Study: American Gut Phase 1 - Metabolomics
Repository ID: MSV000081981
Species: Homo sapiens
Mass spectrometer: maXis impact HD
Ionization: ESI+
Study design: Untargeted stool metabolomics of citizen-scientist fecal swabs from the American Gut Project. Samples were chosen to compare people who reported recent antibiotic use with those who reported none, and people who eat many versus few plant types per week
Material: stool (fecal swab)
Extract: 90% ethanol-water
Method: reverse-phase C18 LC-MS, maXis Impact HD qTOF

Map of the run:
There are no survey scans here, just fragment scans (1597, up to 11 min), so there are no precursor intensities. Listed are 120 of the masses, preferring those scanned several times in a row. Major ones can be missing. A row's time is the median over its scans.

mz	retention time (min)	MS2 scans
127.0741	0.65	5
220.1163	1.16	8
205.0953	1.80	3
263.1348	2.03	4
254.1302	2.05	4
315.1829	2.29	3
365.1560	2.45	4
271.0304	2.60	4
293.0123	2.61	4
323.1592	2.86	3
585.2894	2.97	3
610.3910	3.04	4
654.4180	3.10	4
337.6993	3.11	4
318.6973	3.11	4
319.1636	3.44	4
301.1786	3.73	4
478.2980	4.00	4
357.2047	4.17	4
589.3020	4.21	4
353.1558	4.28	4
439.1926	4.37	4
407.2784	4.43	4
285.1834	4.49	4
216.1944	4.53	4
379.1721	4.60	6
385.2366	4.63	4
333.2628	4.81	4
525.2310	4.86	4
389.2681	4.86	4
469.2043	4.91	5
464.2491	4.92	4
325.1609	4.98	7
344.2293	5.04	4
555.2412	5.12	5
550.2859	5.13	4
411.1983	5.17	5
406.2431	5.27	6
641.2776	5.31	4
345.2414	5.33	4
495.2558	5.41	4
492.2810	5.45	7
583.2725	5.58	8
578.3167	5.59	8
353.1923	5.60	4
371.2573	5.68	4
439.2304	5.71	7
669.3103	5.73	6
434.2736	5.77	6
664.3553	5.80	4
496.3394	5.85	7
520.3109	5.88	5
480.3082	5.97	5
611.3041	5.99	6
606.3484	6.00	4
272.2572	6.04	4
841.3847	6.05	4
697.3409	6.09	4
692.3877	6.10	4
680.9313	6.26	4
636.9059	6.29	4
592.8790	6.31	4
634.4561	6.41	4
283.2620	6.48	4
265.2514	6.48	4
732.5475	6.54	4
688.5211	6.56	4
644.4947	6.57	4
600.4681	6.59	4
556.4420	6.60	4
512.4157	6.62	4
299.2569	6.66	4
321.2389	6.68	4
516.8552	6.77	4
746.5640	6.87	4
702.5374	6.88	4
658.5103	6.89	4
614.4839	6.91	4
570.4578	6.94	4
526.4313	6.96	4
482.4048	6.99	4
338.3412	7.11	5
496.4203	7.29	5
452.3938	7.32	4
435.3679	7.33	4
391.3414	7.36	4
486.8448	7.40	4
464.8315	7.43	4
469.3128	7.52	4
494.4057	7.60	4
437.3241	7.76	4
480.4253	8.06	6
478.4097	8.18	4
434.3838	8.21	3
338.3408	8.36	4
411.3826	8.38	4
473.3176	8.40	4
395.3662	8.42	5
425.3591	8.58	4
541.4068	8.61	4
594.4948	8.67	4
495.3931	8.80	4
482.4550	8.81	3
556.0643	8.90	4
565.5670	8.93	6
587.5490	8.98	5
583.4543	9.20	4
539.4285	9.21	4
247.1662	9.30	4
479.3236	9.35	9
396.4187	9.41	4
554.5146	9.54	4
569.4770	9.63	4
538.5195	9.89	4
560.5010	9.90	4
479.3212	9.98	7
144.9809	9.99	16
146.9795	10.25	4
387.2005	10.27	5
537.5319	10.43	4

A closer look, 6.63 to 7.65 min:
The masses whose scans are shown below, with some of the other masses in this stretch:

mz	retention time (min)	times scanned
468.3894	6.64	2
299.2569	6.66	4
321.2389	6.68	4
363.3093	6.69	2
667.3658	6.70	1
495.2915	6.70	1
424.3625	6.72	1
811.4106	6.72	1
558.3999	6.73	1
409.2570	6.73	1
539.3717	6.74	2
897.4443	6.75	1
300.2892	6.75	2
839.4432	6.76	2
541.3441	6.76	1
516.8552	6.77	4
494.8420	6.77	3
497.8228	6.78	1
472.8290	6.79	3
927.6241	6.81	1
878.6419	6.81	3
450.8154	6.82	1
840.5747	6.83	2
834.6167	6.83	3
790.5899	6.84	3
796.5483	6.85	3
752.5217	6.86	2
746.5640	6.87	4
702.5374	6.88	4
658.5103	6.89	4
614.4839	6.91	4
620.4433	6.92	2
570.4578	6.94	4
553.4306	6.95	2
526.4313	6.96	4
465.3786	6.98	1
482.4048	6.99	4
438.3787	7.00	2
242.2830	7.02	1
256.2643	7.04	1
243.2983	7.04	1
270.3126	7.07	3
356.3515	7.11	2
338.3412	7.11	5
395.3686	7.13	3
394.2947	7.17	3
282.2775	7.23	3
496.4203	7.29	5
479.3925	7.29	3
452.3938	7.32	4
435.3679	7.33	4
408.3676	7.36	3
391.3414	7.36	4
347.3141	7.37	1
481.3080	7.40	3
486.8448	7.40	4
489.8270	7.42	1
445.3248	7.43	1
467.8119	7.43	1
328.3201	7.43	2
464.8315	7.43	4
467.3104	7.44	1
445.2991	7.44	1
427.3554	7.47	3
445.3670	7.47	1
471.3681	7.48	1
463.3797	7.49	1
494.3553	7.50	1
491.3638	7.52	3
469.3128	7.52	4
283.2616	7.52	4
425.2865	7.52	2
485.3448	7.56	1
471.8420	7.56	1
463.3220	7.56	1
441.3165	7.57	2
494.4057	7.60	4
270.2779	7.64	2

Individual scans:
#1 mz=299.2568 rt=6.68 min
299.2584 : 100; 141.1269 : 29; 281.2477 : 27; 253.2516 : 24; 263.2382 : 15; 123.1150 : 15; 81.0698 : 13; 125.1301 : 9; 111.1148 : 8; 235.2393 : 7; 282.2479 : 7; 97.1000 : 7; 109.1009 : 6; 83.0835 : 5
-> Composition C18H35O3+; not identified further. This scan alone may not settle the call.

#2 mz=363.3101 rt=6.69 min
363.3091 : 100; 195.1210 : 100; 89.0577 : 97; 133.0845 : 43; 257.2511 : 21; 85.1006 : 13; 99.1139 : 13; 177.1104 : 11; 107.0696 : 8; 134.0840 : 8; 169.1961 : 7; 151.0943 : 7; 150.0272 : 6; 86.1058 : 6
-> Composition C20H43O5+; not identified further. This scan alone may not settle the call.

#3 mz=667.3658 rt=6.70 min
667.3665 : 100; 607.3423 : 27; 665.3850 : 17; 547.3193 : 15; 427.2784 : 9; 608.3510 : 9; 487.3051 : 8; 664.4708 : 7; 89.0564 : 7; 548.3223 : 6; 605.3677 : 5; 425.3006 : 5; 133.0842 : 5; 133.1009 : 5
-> Mass differences fit C2H4O2 to 607.3423. By mass alone: 133.1009 C10H13+.

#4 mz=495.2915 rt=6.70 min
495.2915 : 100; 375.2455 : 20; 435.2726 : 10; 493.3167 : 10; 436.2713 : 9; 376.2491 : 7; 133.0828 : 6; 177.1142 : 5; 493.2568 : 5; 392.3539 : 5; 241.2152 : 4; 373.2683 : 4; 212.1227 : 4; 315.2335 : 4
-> Ion formula probably C25H44NaO8+. This scan alone may not settle the call.

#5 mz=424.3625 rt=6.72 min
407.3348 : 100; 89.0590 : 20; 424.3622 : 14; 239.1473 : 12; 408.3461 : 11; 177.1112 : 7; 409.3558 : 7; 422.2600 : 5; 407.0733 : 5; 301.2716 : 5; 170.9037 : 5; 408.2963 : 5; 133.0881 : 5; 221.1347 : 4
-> Tentatively Laureth-5, CCCCCCCCCCCCOCCOCCOCCOCCOCCO or a related isomer (C22H46O6, [M+NH4]+). Confidence 0.60.
Peaks: 239.1473 = C10H23O6+ | 407.3348 = C22H47O6+ (NH3 lost) | 424.3622 = C22H50NO6+ (precursor)

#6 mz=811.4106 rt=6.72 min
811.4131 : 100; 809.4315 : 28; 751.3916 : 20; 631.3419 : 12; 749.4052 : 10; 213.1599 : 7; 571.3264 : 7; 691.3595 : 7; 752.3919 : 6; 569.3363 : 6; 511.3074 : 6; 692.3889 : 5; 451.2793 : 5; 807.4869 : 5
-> Ion formula probably C41H63O16+. This scan alone may not settle the call.

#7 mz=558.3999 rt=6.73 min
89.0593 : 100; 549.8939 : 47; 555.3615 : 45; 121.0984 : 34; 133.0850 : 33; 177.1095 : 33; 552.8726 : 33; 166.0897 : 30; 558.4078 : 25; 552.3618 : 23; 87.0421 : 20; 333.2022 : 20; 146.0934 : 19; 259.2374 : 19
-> Ion formula probably C30H56NO8+. Some main peaks are unassigned, so the spectrum may be mixed.

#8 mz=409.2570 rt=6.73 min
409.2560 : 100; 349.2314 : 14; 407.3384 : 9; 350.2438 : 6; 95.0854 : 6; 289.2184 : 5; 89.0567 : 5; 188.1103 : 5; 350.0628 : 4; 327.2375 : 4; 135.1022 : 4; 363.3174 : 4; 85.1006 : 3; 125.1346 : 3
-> Ion formula probably C21H38NaO6+. This scan alone may not settle the call.

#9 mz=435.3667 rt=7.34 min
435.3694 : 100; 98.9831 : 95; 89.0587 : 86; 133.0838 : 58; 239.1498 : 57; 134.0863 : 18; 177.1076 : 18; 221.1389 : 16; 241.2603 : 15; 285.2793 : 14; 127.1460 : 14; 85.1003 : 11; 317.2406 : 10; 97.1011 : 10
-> Composition C24H51O6+; not identified further. This scan alone may not settle the call.

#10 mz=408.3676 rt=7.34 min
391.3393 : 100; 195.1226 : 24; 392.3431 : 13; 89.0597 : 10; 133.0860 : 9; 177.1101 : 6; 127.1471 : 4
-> Tentatively 2-[2-[2-(2-tetradecoxyethoxy)ethoxy]ethoxy]ethanol, CCCCCCCCCCCCCCOCCOCCOCCOCCO or a related isomer (C22H46O5, [M+NH4]+). Confidence 0.61. Class: Organooxygen compounds.
Peaks: 127.1471 = C9H19+ | 195.1226 = C8H19O5+ | 391.3393 = C22H47O5+ (NH3 lost)

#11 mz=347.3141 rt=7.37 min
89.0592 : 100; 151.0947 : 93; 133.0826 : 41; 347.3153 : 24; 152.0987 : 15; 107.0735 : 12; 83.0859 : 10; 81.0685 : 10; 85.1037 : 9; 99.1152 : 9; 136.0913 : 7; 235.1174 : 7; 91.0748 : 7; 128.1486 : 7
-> Composition C20H43O4+; not identified further. This scan alone may not settle the call. Some main peaks are unassigned, so the spectrum may be mixed.

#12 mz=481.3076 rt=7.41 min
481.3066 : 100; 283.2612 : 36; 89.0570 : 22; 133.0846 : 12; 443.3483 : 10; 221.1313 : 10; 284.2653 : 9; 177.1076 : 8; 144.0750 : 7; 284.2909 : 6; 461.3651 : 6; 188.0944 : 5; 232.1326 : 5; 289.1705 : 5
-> No annotation.

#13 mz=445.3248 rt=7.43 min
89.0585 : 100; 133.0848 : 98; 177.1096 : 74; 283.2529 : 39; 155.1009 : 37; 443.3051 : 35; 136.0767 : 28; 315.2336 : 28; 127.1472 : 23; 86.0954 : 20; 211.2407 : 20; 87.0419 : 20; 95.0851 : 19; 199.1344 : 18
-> By mass alone: 127.1472 C9H19+, 95.0851 C7H11+, 86.0954 C5H12N+. Commonly read as 86.0954 (leucine or isoleucine immonium), though other structures fit.

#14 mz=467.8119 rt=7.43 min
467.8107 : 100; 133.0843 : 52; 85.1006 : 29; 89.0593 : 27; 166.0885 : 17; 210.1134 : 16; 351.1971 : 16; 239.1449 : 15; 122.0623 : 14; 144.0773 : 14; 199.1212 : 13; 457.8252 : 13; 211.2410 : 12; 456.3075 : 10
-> By mass alone: 89.0593 C4H9O2+, 85.1006 C6H13+. Commonly read as 89.0593 (polyethylene glycol unit), though other structures fit.

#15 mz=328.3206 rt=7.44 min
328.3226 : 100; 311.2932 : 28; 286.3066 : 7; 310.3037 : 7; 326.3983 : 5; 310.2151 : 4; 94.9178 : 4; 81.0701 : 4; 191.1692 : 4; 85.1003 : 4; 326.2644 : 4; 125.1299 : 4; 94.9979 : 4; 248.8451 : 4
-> [M+H]+ of C20H41NO2; probably NAE 18:0, CCCCCCCCCCCCCCCCCC(=O)NCCO or a near isomer.

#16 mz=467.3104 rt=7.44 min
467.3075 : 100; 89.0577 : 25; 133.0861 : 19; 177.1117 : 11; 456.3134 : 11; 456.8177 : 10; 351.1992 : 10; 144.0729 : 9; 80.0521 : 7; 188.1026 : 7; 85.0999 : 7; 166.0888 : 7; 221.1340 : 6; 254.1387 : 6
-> By mass alone: 133.0861 C6H13O3+. Commonly read as 133.0861 (polyethylene glycol unit), though other structures fit.

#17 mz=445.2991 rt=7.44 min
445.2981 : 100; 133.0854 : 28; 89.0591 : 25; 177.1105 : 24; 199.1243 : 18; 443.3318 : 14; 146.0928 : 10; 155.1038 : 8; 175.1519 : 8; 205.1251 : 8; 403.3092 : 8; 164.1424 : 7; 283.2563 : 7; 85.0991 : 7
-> By mass alone: 164.1424 C11H18N+, 89.0591 C4H9O2+. Commonly read as 89.0591 (polyethylene glycol unit), though other structures fit.

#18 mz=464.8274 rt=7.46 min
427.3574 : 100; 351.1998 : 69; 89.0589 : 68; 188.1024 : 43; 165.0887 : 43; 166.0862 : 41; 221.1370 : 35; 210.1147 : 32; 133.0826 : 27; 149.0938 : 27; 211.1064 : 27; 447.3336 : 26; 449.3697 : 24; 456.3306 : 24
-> By mass alone: 89.0589 C4H9O2+. Commonly read as 89.0589 (polyethylene glycol unit), though other structures fit.

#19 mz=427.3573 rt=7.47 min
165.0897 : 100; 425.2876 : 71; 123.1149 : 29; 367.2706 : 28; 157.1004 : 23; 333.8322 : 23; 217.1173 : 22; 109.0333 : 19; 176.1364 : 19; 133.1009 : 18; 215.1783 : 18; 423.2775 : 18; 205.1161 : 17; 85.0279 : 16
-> By mass alone: 157.1004 C12H13+, 133.1009 C10H13+, 85.0279 C4H5O2+.

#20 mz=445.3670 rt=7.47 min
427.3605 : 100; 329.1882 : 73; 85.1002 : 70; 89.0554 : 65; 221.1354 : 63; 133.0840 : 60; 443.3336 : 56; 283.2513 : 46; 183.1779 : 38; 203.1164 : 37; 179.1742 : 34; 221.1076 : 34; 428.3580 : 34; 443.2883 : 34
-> Ion formula probably C29H49O3+.

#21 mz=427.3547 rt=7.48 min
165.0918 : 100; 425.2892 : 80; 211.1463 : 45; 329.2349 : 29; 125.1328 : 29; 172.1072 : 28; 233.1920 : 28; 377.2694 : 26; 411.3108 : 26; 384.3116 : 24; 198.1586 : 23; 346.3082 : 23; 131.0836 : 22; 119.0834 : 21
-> Ion formula probably C29H47O2+. This scan alone may not settle the call.

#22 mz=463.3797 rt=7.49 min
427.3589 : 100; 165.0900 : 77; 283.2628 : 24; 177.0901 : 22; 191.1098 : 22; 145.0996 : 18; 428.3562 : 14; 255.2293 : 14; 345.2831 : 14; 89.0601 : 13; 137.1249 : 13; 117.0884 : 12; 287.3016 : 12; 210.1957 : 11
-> Composition C29H51O4+; not identified further. This scan alone may not settle the call. Confidence 0.91.
Structure candidates for C29H50O4 [M+H]+, most likely first: Alpha-Tocospiro A, CC(=O)C1(O)C(C)=C(C)C(=O)C12CCC(C)(CCCC(C)CCCC(C)CCCC(C)C)O2: 12% | CC1=C(C)C(=O)C(CCC(C)(O)CCCC(C)CCCC(C)CCCC(C)CO)=C(C)C1=O: 3% | other: 85%
Peaks: 165.0900 = C10H13O2+ | 177.0901 = C11H13O2+ | 283.2628 = C18H35O2+ | 427.3589 = C29H47O2+ (2 H2O lost)

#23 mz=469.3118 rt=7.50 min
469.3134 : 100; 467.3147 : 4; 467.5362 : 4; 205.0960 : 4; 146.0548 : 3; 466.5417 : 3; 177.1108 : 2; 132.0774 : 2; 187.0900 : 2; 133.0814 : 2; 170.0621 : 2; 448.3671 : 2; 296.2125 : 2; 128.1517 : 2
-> Ion formula probably C24H46NaO7+. Another ion of the same compound would help confirm this.

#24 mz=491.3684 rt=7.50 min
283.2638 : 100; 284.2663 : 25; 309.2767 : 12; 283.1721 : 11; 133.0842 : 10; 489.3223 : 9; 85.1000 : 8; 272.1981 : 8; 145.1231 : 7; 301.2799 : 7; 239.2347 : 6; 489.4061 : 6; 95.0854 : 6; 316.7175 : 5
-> By mass alone: 95.0854 C7H11+, 85.1000 C6H13+.

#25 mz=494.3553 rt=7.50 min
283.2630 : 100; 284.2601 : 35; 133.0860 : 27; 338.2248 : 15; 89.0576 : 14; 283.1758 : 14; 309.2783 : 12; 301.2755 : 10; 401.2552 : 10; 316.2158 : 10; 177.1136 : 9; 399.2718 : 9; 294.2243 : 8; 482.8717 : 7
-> By mass alone: 133.0860 C6H13O3+. Commonly read as 133.0860 (polyethylene glycol unit), though other structures fit.

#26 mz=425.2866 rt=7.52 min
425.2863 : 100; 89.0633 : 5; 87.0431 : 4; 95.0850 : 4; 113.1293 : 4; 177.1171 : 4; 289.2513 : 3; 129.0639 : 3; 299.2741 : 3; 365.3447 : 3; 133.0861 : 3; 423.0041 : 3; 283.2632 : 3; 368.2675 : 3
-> Ion formula probably C22H42NaO6+.

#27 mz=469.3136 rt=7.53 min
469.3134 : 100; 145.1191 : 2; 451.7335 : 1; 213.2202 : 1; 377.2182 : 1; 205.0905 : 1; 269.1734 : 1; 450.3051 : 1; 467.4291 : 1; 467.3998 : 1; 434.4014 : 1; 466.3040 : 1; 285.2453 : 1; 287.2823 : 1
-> Ion formula probably C24H46NaO7+. Another ion of the same compound would help confirm this.

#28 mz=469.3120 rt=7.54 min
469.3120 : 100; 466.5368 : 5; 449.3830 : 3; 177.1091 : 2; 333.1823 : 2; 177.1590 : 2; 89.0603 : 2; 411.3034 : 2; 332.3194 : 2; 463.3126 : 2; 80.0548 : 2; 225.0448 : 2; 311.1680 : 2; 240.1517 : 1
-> Ion formula probably C24H46NaO7+. Another ion of the same compound would help confirm this.

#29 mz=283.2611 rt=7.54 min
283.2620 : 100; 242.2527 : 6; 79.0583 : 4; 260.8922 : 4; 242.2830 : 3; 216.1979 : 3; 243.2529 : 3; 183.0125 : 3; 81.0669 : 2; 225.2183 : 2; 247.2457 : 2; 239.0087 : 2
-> Ion formula probably C18H35O2+. This scan alone may not settle the call.

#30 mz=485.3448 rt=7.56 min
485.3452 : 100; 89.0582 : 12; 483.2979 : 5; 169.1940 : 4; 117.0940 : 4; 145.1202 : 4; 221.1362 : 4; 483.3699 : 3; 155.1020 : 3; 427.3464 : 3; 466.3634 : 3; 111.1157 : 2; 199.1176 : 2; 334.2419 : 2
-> By mass alone: 169.1940 C12H25+, 111.1157 C8H15+.

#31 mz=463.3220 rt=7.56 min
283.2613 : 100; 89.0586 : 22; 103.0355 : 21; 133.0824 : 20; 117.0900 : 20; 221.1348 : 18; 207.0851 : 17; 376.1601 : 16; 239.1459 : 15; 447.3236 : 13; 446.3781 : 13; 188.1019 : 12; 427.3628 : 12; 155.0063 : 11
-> By mass alone: 89.0586 C4H9O2+. Commonly read as 89.0586 (polyethylene glycol unit), though other structures fit.

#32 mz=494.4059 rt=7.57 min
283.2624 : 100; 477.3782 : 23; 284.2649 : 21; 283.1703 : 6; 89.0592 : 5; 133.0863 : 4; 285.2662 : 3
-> Composition C26H56NO7+; not identified further. Some main peaks are unassigned, so the spectrum may be mixed.

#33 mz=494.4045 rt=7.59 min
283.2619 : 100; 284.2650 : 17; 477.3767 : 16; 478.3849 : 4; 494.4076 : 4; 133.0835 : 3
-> Composition C26H56NO7+; not identified further. Some main peaks are unassigned, so the spectrum may be mixed.

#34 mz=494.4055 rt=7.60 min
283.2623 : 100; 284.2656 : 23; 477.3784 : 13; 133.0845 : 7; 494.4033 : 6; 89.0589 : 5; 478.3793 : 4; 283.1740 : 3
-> Composition C26H56NO7+; not identified further. Some main peaks are unassigned, so the spectrum may be mixed.

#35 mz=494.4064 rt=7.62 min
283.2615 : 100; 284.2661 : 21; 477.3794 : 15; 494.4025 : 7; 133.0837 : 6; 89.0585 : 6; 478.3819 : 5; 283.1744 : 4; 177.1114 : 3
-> Composition C26H56NO7+; not identified further. Some main peaks are unassigned, so the spectrum may be mixed.

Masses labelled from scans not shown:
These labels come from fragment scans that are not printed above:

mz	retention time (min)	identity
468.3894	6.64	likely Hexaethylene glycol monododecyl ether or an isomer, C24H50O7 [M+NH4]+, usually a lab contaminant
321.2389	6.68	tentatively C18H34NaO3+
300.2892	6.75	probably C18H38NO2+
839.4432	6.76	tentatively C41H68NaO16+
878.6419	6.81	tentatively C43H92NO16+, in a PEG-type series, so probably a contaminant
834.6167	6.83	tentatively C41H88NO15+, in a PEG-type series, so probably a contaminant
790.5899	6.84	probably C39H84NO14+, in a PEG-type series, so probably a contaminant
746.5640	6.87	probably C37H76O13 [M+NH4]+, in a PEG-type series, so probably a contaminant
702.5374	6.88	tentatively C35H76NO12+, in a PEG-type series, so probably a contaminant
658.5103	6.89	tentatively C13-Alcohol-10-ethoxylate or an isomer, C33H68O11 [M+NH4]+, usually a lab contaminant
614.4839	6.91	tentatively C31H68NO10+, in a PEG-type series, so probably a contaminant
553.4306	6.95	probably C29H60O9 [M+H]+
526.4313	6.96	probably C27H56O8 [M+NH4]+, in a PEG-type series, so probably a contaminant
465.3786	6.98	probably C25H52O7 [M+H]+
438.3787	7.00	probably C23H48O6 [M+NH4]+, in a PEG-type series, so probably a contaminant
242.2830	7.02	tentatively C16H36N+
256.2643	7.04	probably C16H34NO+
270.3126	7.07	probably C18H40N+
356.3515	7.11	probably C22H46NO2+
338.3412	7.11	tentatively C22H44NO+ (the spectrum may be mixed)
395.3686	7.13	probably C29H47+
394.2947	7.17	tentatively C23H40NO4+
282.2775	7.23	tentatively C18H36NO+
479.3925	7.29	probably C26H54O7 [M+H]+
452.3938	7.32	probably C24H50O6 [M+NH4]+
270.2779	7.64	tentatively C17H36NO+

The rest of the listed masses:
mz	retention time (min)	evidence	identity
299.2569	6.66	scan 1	probably C18H35O3+
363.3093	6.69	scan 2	probably C20H43O5+
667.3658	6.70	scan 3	unlabelled
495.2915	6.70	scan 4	tentatively C25H44NaO8+
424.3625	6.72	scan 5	tentatively Laureth-5 or an isomer, C22H46O6 [M+NH4]+, usually a lab contaminant
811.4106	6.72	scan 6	tentatively C41H63O16+
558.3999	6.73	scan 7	tentatively C30H56NO8+ (the spectrum may be mixed)
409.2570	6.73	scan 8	tentatively C21H38NaO6+
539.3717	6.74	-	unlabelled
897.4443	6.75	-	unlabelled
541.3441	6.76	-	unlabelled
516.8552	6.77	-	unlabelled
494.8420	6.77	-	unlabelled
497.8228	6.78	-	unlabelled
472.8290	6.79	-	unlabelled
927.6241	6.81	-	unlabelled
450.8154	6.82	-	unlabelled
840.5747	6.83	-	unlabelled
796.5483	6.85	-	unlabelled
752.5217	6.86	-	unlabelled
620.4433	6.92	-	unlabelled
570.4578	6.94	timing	probably [M+NH4]+ of the molecule that gives 553.4306 (C29H60O9)
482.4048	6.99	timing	probably [M+NH4]+ of the molecule that gives 465.3786 (C25H52O7)
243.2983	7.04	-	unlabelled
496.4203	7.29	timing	probably [M+NH4]+ of the molecule that gives 479.3925 (C26H54O7)
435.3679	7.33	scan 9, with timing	probably [M+H]+ of the molecule that gives 452.3938 (C24H50O6)
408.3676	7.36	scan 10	tentatively 2-[2-[2-(2-tetradecoxyethoxy)ethoxy]ethoxy]ethanol or an isomer, C22H46O5 [M+NH4]+, usually a lab contaminant
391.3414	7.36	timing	probably [M+H]+ of the molecule that gives 408.3676 (C22H46O5), usually a lab contaminant
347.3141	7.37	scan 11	probably C20H43O4+ (the spectrum may be mixed)
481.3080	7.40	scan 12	unlabelled
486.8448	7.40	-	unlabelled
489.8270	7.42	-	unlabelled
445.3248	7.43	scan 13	unlabelled
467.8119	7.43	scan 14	unlabelled
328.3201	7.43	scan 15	likely NAE 18:0 or an isomer, C20H41NO2 [M+H]+
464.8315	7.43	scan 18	unlabelled
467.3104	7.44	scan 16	unlabelled
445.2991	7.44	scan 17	unlabelled
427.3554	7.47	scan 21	tentatively C29H47O2+
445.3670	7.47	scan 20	tentatively C29H49O3+
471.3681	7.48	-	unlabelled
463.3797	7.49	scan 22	probably C29H51O4+
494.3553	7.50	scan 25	unlabelled
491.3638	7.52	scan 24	unlabelled
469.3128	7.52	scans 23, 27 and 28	tentatively C24H46NaO7+
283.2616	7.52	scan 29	tentatively C18H35O2+
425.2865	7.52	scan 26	tentatively C22H42NaO6+
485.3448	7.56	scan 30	unlabelled
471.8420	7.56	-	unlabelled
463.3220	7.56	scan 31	unlabelled
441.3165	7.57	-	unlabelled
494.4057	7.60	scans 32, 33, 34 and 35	probably C26H56NO7+ (the spectrum may be mixed)

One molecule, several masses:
- At 6.95 min, 2 masses probably come from one molecule, C29H60O9: 553.4306 [M+H]+ and 570.4578 [M+NH4]+.
- At 6.98 min, 2 masses probably come from one molecule, C25H52O7: 465.3786 [M+H]+ and 482.4048 [M+NH4]+.
- At 7.29 min, 2 masses probably come from one molecule, C26H54O7: 479.3925 [M+H]+ and 496.4203 [M+NH4]+.
- At 7.32 min, 2 masses probably come from one molecule, C24H50O6: 452.3938 [M+NH4]+ and 435.3679 [M+H]+.
- At 7.36 min, 2 masses probably come from one molecule, tentatively 2-[2-[2-(2-tetradecoxyethoxy)ethoxy]ethoxy]ethanol or an isomer (C22H46O5), usually a lab contaminant: 408.3676 [M+NH4]+ and 391.3414 [M+H]+.